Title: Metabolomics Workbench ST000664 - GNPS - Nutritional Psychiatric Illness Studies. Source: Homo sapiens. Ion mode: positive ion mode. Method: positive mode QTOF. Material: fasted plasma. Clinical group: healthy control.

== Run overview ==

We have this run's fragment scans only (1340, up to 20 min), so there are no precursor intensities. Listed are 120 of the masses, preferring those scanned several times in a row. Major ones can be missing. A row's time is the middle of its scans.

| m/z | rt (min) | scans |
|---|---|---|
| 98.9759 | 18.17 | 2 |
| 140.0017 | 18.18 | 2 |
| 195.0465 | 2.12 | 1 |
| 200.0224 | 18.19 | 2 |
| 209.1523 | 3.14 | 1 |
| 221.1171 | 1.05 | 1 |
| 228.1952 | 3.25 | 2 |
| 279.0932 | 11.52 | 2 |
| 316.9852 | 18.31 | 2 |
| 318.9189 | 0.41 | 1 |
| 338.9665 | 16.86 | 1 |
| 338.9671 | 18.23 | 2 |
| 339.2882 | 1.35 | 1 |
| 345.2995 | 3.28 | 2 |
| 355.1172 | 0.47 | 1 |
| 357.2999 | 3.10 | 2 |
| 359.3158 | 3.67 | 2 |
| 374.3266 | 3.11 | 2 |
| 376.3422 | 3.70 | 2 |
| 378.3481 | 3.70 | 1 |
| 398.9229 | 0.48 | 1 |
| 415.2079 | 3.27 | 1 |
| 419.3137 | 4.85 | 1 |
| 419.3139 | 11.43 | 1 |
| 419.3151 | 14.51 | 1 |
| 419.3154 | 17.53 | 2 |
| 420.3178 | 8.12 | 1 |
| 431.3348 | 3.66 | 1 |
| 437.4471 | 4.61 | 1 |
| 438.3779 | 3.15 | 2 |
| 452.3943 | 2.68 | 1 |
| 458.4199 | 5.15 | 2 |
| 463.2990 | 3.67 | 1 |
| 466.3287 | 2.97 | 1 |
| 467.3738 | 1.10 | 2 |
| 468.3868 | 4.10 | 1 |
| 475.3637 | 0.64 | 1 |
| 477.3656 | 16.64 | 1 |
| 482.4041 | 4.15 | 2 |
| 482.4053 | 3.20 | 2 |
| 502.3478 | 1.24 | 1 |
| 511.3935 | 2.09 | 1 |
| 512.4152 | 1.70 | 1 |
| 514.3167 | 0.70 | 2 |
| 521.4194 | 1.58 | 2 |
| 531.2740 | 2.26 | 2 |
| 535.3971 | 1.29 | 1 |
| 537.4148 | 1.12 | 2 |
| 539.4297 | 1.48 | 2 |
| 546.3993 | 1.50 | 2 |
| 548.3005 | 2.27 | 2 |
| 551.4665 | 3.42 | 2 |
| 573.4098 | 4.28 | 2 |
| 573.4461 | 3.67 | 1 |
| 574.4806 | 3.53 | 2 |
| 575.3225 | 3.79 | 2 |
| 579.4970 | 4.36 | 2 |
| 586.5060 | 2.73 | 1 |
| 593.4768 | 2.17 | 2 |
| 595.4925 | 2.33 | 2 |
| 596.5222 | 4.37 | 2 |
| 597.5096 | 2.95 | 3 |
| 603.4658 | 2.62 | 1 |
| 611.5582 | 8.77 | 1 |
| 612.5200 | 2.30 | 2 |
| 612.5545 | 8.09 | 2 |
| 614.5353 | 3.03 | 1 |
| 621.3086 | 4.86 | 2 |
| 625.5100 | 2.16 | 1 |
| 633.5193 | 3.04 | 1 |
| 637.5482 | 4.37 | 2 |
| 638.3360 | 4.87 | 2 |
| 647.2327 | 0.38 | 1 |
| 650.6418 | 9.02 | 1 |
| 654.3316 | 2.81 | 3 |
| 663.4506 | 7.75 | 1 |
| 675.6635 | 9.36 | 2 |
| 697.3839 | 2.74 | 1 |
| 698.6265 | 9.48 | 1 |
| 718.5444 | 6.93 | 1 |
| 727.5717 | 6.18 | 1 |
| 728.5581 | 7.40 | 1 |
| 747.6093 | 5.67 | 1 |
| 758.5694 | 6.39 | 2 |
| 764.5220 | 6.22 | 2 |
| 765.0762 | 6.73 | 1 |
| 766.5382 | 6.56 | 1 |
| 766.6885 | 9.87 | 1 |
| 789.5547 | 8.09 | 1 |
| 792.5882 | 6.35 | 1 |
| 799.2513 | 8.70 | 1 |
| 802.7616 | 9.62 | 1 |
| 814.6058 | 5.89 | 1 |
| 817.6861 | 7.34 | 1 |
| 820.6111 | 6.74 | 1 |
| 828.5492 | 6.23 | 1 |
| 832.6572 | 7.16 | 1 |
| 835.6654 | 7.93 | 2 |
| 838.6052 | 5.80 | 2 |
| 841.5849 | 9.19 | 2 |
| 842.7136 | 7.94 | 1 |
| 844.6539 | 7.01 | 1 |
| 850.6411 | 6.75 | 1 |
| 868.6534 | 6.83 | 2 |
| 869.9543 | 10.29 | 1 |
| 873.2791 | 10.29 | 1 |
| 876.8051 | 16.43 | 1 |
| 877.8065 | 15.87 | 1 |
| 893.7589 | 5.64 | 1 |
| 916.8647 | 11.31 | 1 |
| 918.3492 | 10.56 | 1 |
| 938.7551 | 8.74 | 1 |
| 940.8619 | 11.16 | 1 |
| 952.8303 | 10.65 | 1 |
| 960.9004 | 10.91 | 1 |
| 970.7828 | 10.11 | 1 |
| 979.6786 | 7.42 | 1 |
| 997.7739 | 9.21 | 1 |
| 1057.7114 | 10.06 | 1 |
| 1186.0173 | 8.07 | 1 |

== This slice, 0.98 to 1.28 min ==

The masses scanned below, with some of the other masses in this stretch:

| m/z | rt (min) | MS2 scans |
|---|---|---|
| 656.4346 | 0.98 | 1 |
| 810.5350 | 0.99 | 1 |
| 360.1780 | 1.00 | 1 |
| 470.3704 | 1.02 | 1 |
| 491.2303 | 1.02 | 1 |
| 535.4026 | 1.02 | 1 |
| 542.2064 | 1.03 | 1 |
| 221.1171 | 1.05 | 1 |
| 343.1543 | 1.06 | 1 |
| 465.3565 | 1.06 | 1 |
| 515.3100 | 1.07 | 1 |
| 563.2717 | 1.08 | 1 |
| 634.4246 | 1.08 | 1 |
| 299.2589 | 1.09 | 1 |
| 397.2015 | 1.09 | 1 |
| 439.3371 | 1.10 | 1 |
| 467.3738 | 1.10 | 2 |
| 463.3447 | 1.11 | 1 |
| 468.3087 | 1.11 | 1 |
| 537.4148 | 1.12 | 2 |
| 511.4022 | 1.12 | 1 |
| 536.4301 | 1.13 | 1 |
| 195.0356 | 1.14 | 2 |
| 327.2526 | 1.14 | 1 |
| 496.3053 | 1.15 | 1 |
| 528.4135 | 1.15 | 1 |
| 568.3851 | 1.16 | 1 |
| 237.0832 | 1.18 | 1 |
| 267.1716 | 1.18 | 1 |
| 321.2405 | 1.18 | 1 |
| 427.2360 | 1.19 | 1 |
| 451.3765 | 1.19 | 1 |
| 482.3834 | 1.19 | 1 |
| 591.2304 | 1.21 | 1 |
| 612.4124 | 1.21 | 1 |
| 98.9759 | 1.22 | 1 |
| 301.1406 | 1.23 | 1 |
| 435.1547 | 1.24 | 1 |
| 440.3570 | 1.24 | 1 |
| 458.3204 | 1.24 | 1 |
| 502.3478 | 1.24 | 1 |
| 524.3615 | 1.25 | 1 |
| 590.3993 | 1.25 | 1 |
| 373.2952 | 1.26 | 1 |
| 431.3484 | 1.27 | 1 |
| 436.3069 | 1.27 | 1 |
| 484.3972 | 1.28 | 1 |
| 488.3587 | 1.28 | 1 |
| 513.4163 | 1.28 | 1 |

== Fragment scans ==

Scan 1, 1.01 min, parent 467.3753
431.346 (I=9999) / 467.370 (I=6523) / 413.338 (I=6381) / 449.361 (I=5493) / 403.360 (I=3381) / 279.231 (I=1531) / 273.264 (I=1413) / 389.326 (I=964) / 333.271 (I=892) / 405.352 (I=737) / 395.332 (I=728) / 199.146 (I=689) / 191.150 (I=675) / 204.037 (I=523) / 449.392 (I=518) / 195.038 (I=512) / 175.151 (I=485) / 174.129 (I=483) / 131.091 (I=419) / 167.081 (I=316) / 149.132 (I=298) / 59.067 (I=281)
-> Precursor loses CH2O2 + H2O to 403.360. Best ion formula, uncertain: C28H51O5+. A better scan would help confirm this.

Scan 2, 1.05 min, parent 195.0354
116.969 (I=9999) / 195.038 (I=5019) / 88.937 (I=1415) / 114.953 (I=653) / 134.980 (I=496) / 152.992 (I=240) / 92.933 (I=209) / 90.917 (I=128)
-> Likely inorganic or metal-containing ion.

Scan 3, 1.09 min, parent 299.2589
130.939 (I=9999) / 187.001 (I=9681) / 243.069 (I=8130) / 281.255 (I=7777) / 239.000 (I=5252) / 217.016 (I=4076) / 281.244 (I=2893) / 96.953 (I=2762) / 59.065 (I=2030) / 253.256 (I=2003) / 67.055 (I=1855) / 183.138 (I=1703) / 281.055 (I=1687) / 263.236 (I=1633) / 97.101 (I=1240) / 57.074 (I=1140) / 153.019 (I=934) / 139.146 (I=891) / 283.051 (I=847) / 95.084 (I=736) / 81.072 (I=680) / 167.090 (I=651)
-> Precursor loses CH2O2 to 253.256. Assigned ions: 263.236 C18H31O+, 183.138 C11H19O2+, 97.101 C7H13+, 67.055 C5H7+. Best ion formula, uncertain: C18H35O3+. Some main peaks are unassigned, so the spectrum may be mixed.

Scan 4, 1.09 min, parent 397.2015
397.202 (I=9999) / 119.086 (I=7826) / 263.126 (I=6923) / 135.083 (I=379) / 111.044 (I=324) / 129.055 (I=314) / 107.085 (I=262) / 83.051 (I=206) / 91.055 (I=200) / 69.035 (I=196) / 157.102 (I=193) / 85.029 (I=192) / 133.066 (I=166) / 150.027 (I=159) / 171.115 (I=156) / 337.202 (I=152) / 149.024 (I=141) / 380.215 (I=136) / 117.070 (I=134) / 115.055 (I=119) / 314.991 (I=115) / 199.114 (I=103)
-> Fragment formulas: 263.126 C15H19O4+, 119.086 C9H11+. The ion is C24H29O5+.
Structure candidates for C24H30O6 [M+H-H2O]+, most likely first: Dimethyldibenzylidene sorbitol, Cc1ccc(C2OC3COC(c4ccc(C)c(C)c4)OC3C(C(O)CO)O2)cc1C: 0.21; Cc1ccc(C)c(C2OC3COC(c4cc(C)ccc4C)OC3C(C(O)CO)O2)c1: 0.04; none of these: 0.75

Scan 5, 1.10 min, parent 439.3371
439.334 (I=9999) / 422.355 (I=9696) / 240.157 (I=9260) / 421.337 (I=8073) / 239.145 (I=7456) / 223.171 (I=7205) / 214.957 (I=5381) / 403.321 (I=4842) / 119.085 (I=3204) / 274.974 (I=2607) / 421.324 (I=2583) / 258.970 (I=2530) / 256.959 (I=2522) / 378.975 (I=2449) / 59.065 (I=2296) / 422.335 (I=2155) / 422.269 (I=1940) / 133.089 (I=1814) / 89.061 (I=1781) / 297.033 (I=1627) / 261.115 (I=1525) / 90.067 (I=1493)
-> Best ion formula, uncertain: C26H47O5+. A better scan would help confirm this.

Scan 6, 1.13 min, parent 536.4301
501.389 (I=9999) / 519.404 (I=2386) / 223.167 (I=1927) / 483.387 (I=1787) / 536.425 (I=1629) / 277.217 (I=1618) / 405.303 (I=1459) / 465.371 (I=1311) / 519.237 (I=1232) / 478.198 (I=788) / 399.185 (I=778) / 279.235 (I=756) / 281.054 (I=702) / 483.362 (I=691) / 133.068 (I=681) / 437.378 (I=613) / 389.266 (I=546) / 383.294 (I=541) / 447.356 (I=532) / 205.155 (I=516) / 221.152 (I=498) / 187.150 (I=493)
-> Precursor loses NH3 to 519.404. The ion is C32H58NO5+. A better scan would help confirm this.

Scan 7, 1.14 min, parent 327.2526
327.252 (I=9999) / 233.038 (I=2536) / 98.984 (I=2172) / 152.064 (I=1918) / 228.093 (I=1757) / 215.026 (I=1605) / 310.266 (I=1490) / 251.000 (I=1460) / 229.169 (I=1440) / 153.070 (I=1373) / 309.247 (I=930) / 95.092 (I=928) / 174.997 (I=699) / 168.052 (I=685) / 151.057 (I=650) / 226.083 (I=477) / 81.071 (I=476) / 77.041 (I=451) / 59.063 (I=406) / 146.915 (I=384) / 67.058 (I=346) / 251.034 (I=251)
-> Best ion formula, uncertain: C19H35O4+. The call may need more than this one scan.

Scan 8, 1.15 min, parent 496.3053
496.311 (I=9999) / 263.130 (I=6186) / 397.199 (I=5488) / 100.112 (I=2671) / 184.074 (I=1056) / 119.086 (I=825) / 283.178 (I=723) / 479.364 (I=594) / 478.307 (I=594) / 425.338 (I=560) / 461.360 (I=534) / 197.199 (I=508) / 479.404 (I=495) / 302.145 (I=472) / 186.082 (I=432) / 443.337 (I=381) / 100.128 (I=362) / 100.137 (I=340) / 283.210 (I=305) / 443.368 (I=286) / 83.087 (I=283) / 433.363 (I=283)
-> Small ions: 119.086 C9H11+, 100.112 C6H14N+. Candidate ion formulas, none certain: C30H42NO5+, score 0.32. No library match.

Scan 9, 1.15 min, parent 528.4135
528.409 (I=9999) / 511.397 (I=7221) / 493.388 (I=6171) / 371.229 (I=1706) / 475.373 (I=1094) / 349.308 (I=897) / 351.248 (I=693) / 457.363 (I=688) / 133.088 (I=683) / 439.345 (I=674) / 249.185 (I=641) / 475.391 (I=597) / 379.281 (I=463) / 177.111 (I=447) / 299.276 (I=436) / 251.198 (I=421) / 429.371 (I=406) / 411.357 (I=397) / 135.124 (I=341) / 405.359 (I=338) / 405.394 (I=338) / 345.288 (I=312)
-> Best ion formula, uncertain: C26H58NO9+. A better scan would help confirm this. Some main peaks are unassigned, so the spectrum may be mixed.

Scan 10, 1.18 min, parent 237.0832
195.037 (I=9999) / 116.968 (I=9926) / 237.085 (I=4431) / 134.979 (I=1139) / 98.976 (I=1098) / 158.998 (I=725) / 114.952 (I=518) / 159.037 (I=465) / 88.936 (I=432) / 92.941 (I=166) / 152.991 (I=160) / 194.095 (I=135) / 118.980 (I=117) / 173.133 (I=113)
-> Likely inorganic or metal-containing ion.

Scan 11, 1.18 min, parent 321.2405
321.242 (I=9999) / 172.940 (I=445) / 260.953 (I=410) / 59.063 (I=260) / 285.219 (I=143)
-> Precursor loses 2 H2O to 285.219. Best ion formula, uncertain: C18H34NaO3+. Another ion of the same compound would help confirm this.

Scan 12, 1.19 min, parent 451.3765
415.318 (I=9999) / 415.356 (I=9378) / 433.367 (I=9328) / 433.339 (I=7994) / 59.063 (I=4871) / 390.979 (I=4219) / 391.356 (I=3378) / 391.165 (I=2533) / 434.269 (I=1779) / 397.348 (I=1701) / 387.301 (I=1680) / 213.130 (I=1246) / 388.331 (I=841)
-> Precursor loses H2O to 433.367, 2 H2O to 415.356, 3 H2O to 397.348, C2H4O2 to 391.356. Fragment formulas: 433.367 C28H49O3+, 415.356 C28H47O2+, 391.356 C26H47O2+. Best ion formula, uncertain: C28H51O4+.

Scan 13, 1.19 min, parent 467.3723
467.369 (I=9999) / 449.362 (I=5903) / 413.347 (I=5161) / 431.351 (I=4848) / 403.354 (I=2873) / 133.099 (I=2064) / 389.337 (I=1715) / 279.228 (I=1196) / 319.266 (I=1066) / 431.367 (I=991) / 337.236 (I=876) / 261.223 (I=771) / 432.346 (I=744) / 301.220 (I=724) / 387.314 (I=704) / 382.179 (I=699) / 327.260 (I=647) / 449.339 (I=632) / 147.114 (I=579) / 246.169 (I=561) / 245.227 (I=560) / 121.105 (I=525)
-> Precursor loses H2O to 449.362, 2 H2O to 431.351. No confident formula. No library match.

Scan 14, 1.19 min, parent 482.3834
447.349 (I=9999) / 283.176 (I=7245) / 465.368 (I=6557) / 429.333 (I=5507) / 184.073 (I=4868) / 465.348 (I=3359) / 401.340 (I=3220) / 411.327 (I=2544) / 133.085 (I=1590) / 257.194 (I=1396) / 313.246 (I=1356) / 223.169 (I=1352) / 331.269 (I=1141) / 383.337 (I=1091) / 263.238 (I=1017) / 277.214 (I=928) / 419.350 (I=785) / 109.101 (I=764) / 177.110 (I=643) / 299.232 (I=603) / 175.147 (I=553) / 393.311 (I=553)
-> Precursor loses H2O + NH3 to 447.349. Small ions: 109.101 C8H13+. No confident formula. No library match.

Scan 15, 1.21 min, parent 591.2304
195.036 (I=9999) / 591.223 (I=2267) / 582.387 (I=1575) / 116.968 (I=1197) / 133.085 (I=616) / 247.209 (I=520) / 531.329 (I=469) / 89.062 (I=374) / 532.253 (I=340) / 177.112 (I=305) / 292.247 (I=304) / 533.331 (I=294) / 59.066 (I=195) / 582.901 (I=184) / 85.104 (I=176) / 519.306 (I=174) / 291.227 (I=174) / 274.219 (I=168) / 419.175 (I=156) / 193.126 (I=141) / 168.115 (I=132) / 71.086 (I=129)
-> Best formula C33H35FN2O5S as [M+H]+; not identified further.

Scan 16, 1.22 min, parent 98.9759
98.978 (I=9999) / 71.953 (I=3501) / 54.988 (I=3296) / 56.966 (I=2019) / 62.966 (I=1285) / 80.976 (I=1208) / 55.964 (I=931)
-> Likely inorganic or metal-containing ion.

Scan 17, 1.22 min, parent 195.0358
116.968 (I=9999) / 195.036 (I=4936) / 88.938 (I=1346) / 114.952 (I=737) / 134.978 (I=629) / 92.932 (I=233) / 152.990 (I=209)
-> Likely inorganic or metal-containing ion.

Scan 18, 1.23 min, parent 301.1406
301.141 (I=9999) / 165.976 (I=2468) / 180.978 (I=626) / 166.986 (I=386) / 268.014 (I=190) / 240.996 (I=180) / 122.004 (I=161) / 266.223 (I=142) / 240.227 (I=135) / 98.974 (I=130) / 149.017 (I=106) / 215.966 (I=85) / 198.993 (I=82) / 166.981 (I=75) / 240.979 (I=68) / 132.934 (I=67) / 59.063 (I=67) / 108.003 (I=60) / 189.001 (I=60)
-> Best ion formula, uncertain: C16H22NaO4+.

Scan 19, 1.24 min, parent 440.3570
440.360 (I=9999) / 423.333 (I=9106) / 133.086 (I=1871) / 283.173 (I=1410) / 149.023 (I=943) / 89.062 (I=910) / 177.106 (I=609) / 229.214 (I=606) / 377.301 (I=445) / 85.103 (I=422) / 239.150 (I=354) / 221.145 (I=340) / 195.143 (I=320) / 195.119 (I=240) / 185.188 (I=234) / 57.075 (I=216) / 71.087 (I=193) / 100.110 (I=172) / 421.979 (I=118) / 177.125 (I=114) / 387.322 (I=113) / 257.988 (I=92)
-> Precursor loses NH3 to 423.333. C22H50NO7+; most likely C22H46O7 as [M+NH4]+. No structure assigned. Likely class: Organooxygen compounds. A better scan would help confirm this.
Structure candidates for C22H46O7 [M+NH4]+, most likely first: CCCCCCCCCCOCCOCCOCCOCCOCCOCCO: 0.43; CC(C)CCCCCCCOCCOCCOCCOCCOCCOCCO: 0.05; CCC(C)CCCCCCOCCOCCOCCOCCOCCOCCO (in silico): 0.03; none of these: 0.49

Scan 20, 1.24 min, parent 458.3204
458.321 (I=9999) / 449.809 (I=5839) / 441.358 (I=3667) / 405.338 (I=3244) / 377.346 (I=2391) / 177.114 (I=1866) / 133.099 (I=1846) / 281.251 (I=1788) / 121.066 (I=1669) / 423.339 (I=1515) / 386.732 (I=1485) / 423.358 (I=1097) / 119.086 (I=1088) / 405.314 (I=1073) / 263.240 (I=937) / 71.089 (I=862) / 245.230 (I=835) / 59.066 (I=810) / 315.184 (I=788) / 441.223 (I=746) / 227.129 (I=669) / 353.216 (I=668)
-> Small ions: 121.066 C8H9O+, 119.086 C9H11+. No confident formula. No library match.

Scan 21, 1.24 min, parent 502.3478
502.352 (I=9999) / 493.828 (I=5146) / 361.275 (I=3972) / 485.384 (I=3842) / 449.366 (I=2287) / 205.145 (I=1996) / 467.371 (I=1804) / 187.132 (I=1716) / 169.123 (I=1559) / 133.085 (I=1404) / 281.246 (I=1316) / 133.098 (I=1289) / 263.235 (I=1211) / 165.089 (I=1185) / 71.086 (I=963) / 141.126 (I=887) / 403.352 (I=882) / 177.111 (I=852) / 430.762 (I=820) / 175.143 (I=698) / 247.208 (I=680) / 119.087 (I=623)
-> Small ions: 71.086 C5H11+. No confident formula. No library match.

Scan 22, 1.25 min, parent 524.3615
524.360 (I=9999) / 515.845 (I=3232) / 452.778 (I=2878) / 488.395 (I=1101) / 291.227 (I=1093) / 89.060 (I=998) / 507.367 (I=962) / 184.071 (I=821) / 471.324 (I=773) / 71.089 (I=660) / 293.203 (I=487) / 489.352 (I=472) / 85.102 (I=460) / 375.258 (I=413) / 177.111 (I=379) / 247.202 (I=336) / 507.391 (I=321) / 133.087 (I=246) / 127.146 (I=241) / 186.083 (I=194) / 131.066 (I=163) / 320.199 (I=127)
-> Small ions: 89.060 C4H9O2+, 85.102 C6H13+. Commonly read as 89.060 (polyethylene glycol unit), though other structures fit. No confident formula. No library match.

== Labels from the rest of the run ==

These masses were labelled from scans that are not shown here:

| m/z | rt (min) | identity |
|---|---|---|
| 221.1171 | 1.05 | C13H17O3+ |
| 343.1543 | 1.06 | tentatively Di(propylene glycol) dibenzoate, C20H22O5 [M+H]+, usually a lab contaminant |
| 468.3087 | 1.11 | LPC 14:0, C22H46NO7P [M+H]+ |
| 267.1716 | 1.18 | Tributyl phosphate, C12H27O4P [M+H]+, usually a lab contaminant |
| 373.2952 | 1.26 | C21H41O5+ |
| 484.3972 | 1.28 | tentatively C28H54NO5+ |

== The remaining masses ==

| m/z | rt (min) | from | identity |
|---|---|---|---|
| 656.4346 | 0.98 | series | likely a PEG-type polymer or detergent, one of a series with steps of C2H4O |
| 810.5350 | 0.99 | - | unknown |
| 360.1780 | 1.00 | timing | probably [M+NH4]+ of the molecule that gives 343.1543 (tentatively Di(propylene glycol) dibenzoate), usually a lab contaminant |
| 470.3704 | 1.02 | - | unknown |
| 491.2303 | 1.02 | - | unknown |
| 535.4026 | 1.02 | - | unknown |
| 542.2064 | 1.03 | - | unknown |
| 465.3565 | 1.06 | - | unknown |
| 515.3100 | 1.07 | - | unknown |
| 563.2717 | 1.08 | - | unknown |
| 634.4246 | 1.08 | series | likely a PEG-type polymer or detergent, one of a series with steps of C2H4O |
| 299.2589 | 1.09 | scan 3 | tentatively C18H35O3+ (the spectrum may be mixed) |
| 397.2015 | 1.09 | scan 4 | C24H29O5+ |
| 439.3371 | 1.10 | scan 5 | tentatively C26H47O5+ |
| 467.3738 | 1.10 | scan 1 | tentatively C28H51O5+ |
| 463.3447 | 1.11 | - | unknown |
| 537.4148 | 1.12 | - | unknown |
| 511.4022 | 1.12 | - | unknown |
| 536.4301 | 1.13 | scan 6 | probably C32H58NO5+ |
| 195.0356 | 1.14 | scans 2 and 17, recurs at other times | probably an inorganic or metal-containing ion (perhaps background, or a peak's tail) |
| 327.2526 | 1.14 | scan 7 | tentatively C19H35O4+ |
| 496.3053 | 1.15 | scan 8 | unknown |
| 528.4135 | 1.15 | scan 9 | tentatively C26H58NO9+ (the spectrum may be mixed) |
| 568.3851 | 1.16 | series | likely a PEG-type polymer or detergent, one of a series with steps of C2H4O |
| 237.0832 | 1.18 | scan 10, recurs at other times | probably an inorganic or metal-containing ion (perhaps background, or a peak's tail) |
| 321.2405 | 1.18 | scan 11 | tentatively C18H34NaO3+ |
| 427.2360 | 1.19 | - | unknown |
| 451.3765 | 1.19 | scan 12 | tentatively C28H51O4+ |
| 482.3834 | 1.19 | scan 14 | unknown |
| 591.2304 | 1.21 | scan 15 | probably C33H35FN2O5S [M+H]+ |
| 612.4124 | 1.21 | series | likely a PEG-type polymer or detergent, one of a series with steps of C2H4O |
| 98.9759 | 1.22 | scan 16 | probably an inorganic or metal-containing ion |
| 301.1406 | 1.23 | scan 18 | tentatively C16H22NaO4+ |
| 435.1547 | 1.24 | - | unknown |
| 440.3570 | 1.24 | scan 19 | probably C22H46O7 [M+NH4]+ |
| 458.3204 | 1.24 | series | likely a PEG-type polymer or detergent, one of a series with steps of C2H4O |
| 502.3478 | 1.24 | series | likely a PEG-type polymer or detergent, one of a series with steps of C2H4O |
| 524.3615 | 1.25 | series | likely a PEG-type polymer or detergent, one of a series with steps of C2H4O |
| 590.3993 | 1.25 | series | likely a PEG-type polymer or detergent, one of a series with steps of C2H4O |
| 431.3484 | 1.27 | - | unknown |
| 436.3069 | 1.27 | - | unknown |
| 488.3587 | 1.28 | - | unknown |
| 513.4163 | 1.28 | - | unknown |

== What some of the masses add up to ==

- At 1.06 min, 2 masses probably come from one molecule, tentatively Di(propylene glycol) dibenzoate (C20H22O5), usually a lab contaminant: 343.1543 [M+H]+ and 360.1780 [M+NH4]+.